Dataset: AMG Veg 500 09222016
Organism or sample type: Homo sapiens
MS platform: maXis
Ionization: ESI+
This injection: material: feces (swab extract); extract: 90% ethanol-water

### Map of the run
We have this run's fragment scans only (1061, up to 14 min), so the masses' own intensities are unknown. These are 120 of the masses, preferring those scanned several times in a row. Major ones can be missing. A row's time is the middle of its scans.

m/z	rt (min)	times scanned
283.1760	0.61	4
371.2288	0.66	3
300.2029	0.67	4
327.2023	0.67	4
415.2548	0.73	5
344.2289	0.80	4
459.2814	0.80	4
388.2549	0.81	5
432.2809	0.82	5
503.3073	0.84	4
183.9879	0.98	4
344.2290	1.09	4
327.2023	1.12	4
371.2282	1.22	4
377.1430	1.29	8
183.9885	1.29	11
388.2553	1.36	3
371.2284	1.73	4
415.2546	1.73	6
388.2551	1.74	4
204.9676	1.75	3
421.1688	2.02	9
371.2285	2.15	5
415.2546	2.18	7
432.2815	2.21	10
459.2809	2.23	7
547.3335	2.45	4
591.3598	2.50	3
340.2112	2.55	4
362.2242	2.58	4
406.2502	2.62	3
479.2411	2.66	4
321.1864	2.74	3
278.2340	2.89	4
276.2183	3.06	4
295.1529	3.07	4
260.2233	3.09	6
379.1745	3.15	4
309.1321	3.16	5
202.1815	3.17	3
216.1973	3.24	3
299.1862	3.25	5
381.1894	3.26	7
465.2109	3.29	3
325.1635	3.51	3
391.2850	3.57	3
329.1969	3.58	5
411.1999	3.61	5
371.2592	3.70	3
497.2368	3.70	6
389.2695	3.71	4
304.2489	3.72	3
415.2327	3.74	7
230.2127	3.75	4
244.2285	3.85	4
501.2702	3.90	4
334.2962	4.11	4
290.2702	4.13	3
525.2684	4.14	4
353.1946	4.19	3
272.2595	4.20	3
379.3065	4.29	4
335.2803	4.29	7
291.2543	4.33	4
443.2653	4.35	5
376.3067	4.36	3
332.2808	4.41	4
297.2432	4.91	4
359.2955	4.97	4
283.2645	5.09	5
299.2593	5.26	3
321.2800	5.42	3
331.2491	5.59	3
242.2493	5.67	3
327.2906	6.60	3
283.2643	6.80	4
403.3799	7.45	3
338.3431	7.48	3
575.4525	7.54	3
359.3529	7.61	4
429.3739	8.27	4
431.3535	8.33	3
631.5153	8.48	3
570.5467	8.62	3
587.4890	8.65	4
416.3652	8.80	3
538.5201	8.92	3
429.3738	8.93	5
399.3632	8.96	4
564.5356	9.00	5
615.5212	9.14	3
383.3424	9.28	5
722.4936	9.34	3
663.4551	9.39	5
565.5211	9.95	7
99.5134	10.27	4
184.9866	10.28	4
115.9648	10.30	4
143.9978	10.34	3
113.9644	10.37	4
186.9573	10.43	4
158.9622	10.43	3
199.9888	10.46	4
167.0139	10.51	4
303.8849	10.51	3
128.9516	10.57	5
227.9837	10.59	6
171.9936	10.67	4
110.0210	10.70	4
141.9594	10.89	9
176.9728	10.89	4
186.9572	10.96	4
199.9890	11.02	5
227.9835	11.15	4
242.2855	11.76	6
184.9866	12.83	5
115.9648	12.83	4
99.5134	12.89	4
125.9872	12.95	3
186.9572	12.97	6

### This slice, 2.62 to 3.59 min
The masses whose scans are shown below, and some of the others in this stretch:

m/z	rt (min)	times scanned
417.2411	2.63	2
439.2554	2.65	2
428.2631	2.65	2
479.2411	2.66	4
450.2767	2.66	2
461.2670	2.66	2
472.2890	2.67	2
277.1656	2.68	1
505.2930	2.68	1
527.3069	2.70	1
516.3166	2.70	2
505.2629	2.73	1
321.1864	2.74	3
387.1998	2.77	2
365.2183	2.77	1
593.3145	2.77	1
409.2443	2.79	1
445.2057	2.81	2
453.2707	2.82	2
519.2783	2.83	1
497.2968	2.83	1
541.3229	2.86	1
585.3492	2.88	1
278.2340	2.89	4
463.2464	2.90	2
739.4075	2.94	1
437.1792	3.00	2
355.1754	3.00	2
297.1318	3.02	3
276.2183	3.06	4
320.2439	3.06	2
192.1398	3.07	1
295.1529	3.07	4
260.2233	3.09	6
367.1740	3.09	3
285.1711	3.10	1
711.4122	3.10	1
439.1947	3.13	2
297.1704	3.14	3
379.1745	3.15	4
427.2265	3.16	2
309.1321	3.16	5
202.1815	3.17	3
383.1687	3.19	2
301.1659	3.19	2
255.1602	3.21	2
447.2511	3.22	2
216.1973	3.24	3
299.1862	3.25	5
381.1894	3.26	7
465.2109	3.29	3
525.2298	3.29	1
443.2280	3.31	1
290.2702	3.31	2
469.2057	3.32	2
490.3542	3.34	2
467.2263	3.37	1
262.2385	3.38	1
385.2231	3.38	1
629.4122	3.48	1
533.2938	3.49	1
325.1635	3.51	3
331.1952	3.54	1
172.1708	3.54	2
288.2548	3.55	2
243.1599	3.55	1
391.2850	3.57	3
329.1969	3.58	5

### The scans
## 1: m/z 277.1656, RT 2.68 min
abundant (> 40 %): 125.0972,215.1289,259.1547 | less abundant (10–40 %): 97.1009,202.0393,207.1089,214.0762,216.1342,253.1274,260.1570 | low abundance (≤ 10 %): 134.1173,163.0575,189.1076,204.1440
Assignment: Formula candidates: C13H25O6+, score 0.73. The first would be C13H24O6 as [M+H]+. Under C13H25O6+: fragment formulas: 259.1547 C13H23O5+, 215.1289 C11H19O4+, 125.0972 C8H13O+, 97.1009 C7H13+.

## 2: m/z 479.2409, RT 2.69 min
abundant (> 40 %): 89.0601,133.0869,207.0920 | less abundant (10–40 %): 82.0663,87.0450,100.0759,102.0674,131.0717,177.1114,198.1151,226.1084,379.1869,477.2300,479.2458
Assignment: Best ion formula, uncertain: C25H31N6O4+. Another ion of the same compound would help confirm this. Confidence 0.75.
Peak formulas, by exact mass:
  479.2458 = C25H31N6O4+ (precursor)
  226.1084 = C11H16NO4+
  207.0920 = C14H11N2+
  198.1151 = C13H14N2+•
  131.0717 = C6H11O3+
  102.0674 = C3H8N3O+
  100.0759 = C5H10NO+
  87.0450 = C4H7O2+
  82.0663 = C5H8N+

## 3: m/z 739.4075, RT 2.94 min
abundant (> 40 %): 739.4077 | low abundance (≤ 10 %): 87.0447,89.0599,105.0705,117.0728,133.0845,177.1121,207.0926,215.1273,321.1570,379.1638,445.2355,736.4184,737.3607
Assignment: By mass alone: 105.0705 C8H9+, 89.0599 C4H9O2+, 87.0447 C4H7O2+.

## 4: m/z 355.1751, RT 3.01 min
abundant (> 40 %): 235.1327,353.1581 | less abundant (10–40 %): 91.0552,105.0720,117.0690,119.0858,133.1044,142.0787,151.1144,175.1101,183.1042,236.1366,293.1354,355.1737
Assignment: By mass alone: 119.0858 C9H11+, 91.0552 C7H7+.

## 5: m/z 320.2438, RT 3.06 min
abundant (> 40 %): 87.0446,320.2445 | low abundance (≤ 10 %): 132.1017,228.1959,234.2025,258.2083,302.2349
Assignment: Formula candidates: C16H34NO5+, score 0.88. The first would be C16H33NO5 as [M+H]+. Under C16H34NO5+: assigned product ions: 302.2349 C16H32NO4+, 258.2083 C14H28NO3+, 228.1959 C13H26NO2+, 87.0446 C4H7O2+.

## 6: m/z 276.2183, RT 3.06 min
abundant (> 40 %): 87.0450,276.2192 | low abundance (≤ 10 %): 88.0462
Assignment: By mass alone: 87.0450 C4H7O2+. Formula candidates: C14H30NO4+, score 0.28.

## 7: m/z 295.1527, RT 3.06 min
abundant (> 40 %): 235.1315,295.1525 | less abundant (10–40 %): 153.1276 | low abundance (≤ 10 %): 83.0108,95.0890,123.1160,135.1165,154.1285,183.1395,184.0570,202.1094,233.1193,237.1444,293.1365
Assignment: C14H24NaO5+; most likely C14H24O5 as [M+Na]+. No structure assigned. This scan alone may not settle the call. Confidence 0.89.
Chance of each structure for C14H24O5 [M+Na]+:
  29% CC(=O)OC1CC(C(C)(C)O)C(OC(C)=O)CC1C
  4% CC(=O)OCC(C)C1OCC(OC(C)=O)C(C)C1C
  4% CCC1(C(C)C)OC(OC(C)=O)C(OC(C)=O)C1C
  3% [(3R,4S)-2-acetyloxy-4,5,5-triethyloxolan-3-yl] acetate, CCC1C(OC(C)=O)C(OC(C)=O)OC1(CC)CC
  60% none of these
Peak formulas, by exact mass:
  295.1525 = C14H24NaO5+ (precursor)
  235.1315 = C12H20NaO3+ (loss of C2H4O2)
  183.1395 = C11H19O2+ (loss of C3H5NaO3)
  153.1276 = C10H17O+ (loss of C4H7NaO4)
  83.0108 = C2H4NaO2+

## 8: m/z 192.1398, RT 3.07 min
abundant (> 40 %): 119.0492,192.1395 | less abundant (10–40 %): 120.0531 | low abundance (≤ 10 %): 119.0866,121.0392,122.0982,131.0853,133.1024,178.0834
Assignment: By mass alone: 133.1024 C10H13+, 131.0853 C10H11+, 119.0866 C9H11+.

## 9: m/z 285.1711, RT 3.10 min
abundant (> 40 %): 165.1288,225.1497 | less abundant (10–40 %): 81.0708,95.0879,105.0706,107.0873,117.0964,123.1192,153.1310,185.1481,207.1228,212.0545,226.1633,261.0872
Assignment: Precursor loses C5H8O4 to 153.1310, C6H10O5 to 123.1192. By mass alone: 165.1288 C11H17O+, 105.0706 C8H9+, 81.0708 C6H9+.

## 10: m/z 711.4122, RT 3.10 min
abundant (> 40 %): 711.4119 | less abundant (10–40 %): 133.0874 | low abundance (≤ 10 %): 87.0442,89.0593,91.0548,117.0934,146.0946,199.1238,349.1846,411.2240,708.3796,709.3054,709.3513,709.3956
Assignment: By mass alone: 133.0874 C6H13O3+, 91.0548 C7H7+, 89.0593 C4H9O2+, 87.0442 C4H7O2+.

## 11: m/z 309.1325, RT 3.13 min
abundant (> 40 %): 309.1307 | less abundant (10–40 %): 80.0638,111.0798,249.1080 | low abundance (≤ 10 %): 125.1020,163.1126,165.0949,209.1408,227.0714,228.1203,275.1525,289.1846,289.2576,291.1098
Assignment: Best ion formula, uncertain: C14H22NaO6+. This scan alone may not settle the call.

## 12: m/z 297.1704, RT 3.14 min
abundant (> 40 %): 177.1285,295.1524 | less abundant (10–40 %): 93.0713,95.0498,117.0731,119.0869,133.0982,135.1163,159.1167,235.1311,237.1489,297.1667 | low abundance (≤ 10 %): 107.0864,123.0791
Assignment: Best ion formula, uncertain: C16H25O5+.

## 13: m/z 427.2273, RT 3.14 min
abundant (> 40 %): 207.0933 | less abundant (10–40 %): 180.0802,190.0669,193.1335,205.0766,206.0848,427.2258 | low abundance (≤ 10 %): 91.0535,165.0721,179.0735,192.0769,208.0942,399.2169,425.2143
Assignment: Likely Pratosartan, CCCc1nc2c(n1Cc1ccc(-c3ccccc3-c3nn[nH]n3)cc1)C(=O)CCCC2 (C25H26N6O, [M+H]+). Confidence 0.79. Likely class: Benzene and substituted derivatives.
Chance of each structure for C25H26N6O [M+H]+:
  79% Pratosartan, CCCc1nc2c(n1Cc1ccc(-c3ccccc3-c3nn[nH]n3)cc1)C(=O)CCCC2
  21% none of these
Peak formulas, by exact mass:
  427.2258 = C25H27N6O+ (precursor)
  207.0933 = C14H11N2+
  206.0848 = C14H10N2+•
  205.0766 = C14H9N2+
  190.0669 = C14H8N+

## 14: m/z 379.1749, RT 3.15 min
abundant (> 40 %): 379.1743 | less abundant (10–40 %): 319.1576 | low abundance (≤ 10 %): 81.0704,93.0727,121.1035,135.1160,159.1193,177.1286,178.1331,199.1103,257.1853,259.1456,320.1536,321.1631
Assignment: C18H28NaO7+; most likely C18H28O7 as [M+Na]+. No structure assigned. Confidence 0.92. Likely class: Carboxylic acids and derivatives. This scan alone may not settle the call.
Peak formulas, by exact mass:
  379.1743 = C18H28NaO7+ (precursor)
  319.1576 = C18H23O5+
  199.1103 = C12H16NaO+ (loss of C6H12O6)
  177.1286 = C12H17O+
  81.0704 = C6H9+

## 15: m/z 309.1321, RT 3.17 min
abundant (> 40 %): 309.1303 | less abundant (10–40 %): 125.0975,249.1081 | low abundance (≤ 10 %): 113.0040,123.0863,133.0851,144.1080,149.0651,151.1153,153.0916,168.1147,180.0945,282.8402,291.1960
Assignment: Precursor loses C2H8NO4P to 168.1147. By mass alone: 125.0975 C8H13O+.

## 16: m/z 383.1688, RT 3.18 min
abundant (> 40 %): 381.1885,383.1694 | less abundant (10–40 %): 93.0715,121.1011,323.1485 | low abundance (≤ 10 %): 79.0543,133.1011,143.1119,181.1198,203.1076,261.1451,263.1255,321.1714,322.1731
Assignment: C17H28NaO8+; most likely C17H28O8 as [M+Na]+. No structure assigned.

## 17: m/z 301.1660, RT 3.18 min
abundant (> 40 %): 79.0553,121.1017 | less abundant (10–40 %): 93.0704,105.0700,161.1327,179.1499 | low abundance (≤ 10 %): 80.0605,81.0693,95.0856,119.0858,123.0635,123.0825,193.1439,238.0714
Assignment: C15H25O6+; most likely C15H24O6 as [M+H]+. No structure assigned. Confidence 0.84.
Peak formulas, by exact mass:
  193.1439 = C9H21O4+ (loss of C6H4O2)
  161.1327 = C12H17+ (loss of C3H8O6)
  121.1017 = C9H13+ (loss of C6H12O6)
  119.0858 = C9H11+ (loss of C6H14O6)
  105.0700 = C8H9+ (loss of C7H16O6)
  95.0856 = C7H11+
  93.0704 = C7H9+
  81.0693 = C6H9+
  79.0553 = C6H7+

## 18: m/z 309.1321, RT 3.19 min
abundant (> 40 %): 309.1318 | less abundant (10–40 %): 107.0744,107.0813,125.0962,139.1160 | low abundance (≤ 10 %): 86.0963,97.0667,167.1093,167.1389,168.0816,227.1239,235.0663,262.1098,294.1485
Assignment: By mass alone: 107.0813 C3H11N2O2+, 86.0963 C5H12N+.

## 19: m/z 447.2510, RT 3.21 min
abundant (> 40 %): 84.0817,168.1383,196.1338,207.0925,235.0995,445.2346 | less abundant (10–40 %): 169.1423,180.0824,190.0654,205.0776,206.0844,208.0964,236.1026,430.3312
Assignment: Likely CCCCC(=O)NC1(C(=O)NCc2ccc(-c3ccccc3-c3nn[nH]n3)cc2)CCCC1 (C25H30N6O2, [M+H]+). Confidence 0.72. Likely class: Benzene and substituted derivatives.
Chance of each structure for C25H30N6O2 [M+H]+:
  72% CCCCC(=O)NC1(C(=O)NCc2ccc(-c3ccccc3-c3nn[nH]n3)cc2)CCCC1
  28% none of these
Peak formulas, by exact mass:
  235.0995 = C14H11N4+ (*Cc1ccc(-c2ccccc2-c2nn[nH]n2)cc1)
  207.0925 = C14H11N2+
  206.0844 = C14H10N2+•
  205.0776 = C14H9N2+
  196.1338 = C11H18NO2+ (*C(=O)C1(NC(=O)CCCC)CCCC1)
  190.0654 = C14H8N+
  180.0824 = C13H10N+
  84.0817 = C5H10N+

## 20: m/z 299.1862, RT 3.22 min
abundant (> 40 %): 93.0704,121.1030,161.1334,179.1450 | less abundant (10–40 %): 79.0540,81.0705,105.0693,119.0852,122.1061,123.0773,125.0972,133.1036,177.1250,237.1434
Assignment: The ion is C16H27O5+. This scan alone may not settle the call.

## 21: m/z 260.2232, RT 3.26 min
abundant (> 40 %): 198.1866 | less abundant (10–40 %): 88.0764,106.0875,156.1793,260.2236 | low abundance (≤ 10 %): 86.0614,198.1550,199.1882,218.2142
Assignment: By mass alone: 106.0875 C4H12NO2+, 88.0764 C4H10NO+. Formula candidates: C14H30NO3+, score 0.31.

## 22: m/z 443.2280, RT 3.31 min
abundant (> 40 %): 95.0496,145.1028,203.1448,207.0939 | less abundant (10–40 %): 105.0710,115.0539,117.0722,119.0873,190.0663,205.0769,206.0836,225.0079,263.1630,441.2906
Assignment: Best ion formula, uncertain: C22H35O9+. This scan alone may not settle the call.

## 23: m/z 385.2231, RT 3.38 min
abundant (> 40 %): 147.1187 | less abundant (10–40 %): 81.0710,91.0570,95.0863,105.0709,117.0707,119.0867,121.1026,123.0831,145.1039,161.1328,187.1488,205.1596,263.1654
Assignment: C20H33O7+; most likely C20H32O7 as [M+H]+. No structure assigned. Confidence 0.89.
Peak formulas, by exact mass:
  263.1654 = C16H23O3+ (loss of C4H10O4)
  205.1596 = C14H21O+ (loss of C6H12O6)
  187.1488 = C14H19+ (loss of C6H14O7)
  161.1328 = C12H17+
  121.1026 = C9H13+
  119.0867 = C9H11+
  117.0707 = C9H9+
  105.0709 = C8H9+
  95.0863 = C7H11+
  81.0710 = C6H9+

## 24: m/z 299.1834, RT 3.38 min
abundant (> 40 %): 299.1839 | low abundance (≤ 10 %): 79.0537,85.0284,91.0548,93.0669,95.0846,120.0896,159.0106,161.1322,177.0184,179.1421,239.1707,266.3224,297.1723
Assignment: By mass alone: 91.0548 C7H7+, 85.0284 C4H5O2+.

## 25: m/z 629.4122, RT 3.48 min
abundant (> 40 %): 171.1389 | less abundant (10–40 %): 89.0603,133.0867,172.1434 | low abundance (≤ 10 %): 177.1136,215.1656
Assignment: Tentatively CCCCCCCC(=O)OCCOCCOCCOCCOCCOCCOCCOCCOCCOCCOCCO (C30H60O13, [M+H]+). Confidence 0.68. Likely class: Fatty Acyls.
Chance of each structure for C30H60O13 [M+H]+:
  68% CCCCCCCC(=O)OCCOCCOCCOCCOCCOCCOCCOCCOCCOCCOCCO
  7% CCCCC(CC)C(=O)OCCOCCOCCOCCOCCOCCOCCOCCOCCOCCOCCO
  25% none of these
Peak formulas, by exact mass:
  177.1136 = C8H17O4+
  171.1389 = C10H19O2+
  133.0867 = C6H13O3+
  89.0603 = C4H9O2+

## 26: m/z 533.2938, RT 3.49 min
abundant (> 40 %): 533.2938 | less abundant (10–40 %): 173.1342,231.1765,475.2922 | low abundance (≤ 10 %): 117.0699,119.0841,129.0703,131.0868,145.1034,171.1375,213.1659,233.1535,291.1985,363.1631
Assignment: By mass alone: 173.1342 C13H17+, 131.0868 C10H11+, 129.0703 C10H9+, 117.0699 C9H9+.

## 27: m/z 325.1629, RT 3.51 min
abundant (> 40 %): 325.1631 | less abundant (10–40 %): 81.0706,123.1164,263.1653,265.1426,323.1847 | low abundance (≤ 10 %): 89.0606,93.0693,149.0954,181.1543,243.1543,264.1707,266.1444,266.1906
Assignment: Best ion formula, uncertain: C15H26NaO6+. This scan alone may not settle the call.

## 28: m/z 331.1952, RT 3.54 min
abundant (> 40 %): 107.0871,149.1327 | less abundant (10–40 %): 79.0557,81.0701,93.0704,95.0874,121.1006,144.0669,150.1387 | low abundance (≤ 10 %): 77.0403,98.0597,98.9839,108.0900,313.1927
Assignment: By mass alone: 149.1327 C11H17+, 107.0871 C8H11+, 93.0704 C7H9+, 81.0701 C6H9+.

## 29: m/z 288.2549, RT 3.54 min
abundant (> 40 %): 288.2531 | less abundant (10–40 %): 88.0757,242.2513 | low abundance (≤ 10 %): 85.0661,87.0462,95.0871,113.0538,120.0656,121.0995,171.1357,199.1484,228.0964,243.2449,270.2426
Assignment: Best ion formula, uncertain: C16H34NO3+. This scan alone may not settle the call.

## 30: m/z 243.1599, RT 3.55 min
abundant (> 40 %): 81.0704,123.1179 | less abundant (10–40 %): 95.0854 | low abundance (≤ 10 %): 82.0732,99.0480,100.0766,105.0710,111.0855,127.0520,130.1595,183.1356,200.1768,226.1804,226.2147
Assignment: C13H23O4+; most likely C13H22O4 as [M+H]+. No structure assigned. This scan alone may not settle the call. Confidence 0.86.
Peak formulas, by exact mass:
  123.1179 = C9H15+ (loss of C4H8O4)
  105.0710 = C8H9+
  95.0854 = C7H11+ (loss of C6H12O4)
  81.0704 = C6H9+ (loss of C7H14O4)

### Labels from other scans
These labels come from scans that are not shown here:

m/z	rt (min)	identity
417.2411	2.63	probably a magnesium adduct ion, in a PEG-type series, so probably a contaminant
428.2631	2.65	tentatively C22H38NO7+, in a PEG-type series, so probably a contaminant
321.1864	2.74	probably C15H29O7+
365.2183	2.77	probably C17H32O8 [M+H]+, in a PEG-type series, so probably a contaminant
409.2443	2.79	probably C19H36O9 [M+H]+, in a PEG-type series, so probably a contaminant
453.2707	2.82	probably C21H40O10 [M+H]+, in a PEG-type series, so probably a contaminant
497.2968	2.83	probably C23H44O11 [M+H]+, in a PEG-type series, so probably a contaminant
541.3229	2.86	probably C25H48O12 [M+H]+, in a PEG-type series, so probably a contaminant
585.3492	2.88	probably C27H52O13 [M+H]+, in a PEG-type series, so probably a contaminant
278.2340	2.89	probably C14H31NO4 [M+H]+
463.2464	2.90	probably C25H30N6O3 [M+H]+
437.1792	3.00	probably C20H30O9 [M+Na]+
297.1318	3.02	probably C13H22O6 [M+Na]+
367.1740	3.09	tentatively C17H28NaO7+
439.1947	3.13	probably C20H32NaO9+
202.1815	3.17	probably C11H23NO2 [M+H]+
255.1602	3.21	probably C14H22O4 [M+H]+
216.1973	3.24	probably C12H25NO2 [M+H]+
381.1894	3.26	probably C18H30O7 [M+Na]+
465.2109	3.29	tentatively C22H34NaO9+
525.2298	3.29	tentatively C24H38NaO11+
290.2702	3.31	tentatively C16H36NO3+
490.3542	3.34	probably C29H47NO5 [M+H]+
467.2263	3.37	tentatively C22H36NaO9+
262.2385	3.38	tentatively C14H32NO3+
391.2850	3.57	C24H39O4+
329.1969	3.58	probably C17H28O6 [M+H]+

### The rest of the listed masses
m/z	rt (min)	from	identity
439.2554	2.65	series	likely an ethoxylated polymer, one of a series 44.026 Da apart in neutral mass
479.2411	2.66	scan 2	tentatively C25H31N6O4+
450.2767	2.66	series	likely an ethoxylated polymer, one of a series 44.026 Da apart in neutral mass
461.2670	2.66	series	likely an ethoxylated polymer, one of a series 44.026 Da apart in neutral mass
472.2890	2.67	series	likely an ethoxylated polymer, one of a series 44.026 Da apart in neutral mass
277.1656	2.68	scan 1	no label
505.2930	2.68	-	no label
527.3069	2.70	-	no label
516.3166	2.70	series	likely an ethoxylated polymer, one of a series 44.026 Da apart in neutral mass
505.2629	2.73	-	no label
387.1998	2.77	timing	probably [M+Na]+ of the molecule that gives 365.2183 (C17H32O8), in a PEG-type series, so probably a contaminant
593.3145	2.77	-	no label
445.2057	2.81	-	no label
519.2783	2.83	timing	probably [M+Na]+ of the molecule that gives 497.2968 (C23H44O11), in a PEG-type series, so probably a contaminant
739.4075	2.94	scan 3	no label
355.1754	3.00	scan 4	no label
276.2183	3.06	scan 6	no label
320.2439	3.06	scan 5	no label
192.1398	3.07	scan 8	no label
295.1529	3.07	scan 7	probably C14H24O5 [M+Na]+
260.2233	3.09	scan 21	no label
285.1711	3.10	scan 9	no label
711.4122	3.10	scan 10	no label
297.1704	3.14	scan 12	tentatively C16H25O5+
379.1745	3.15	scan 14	probably C18H28O7 [M+Na]+
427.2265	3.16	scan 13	likely Pratosartan, C25H26N6O [M+H]+
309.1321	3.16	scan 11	tentatively C14H22NaO6+
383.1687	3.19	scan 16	probably C17H28O8 [M+Na]+
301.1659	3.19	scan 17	probably C15H24O6 [M+H]+
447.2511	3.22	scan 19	likely CCCCC(=O)NC1(C(=O)NCc2ccc(-c3ccccc3-c3nn[nH]n3)cc2)CCCC1, C25H30N6O2 [M+H]+
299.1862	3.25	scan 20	probably C16H27O5+
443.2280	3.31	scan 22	tentatively C22H35O9+
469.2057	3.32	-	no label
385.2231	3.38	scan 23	probably C20H32O7 [M+H]+
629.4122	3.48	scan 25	tentatively CCCCCCCC(=O)OCCOCCOCCOCCOCCOCCOCCOCCOCCOCCOCCO, C30H60O13 [M+H]+, usually a lab contaminant
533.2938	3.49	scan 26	no label
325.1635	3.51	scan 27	tentatively C15H26NaO6+
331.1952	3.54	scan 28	no label
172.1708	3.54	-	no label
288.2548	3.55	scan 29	tentatively C16H34NO3+
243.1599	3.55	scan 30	probably C13H22O4 [M+H]+

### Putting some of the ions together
- At 2.77 min, 2 masses probably come from one molecule, C17H32O8, in a PEG-type series, so probably a contaminant: 365.2183 [M+H]+ and 387.1998 [M+Na]+.
- At 2.83 min, 2 masses probably come from one molecule, C23H44O11, in a PEG-type series, so probably a contaminant: 497.2968 [M+H]+ and 519.2783 [M+Na]+.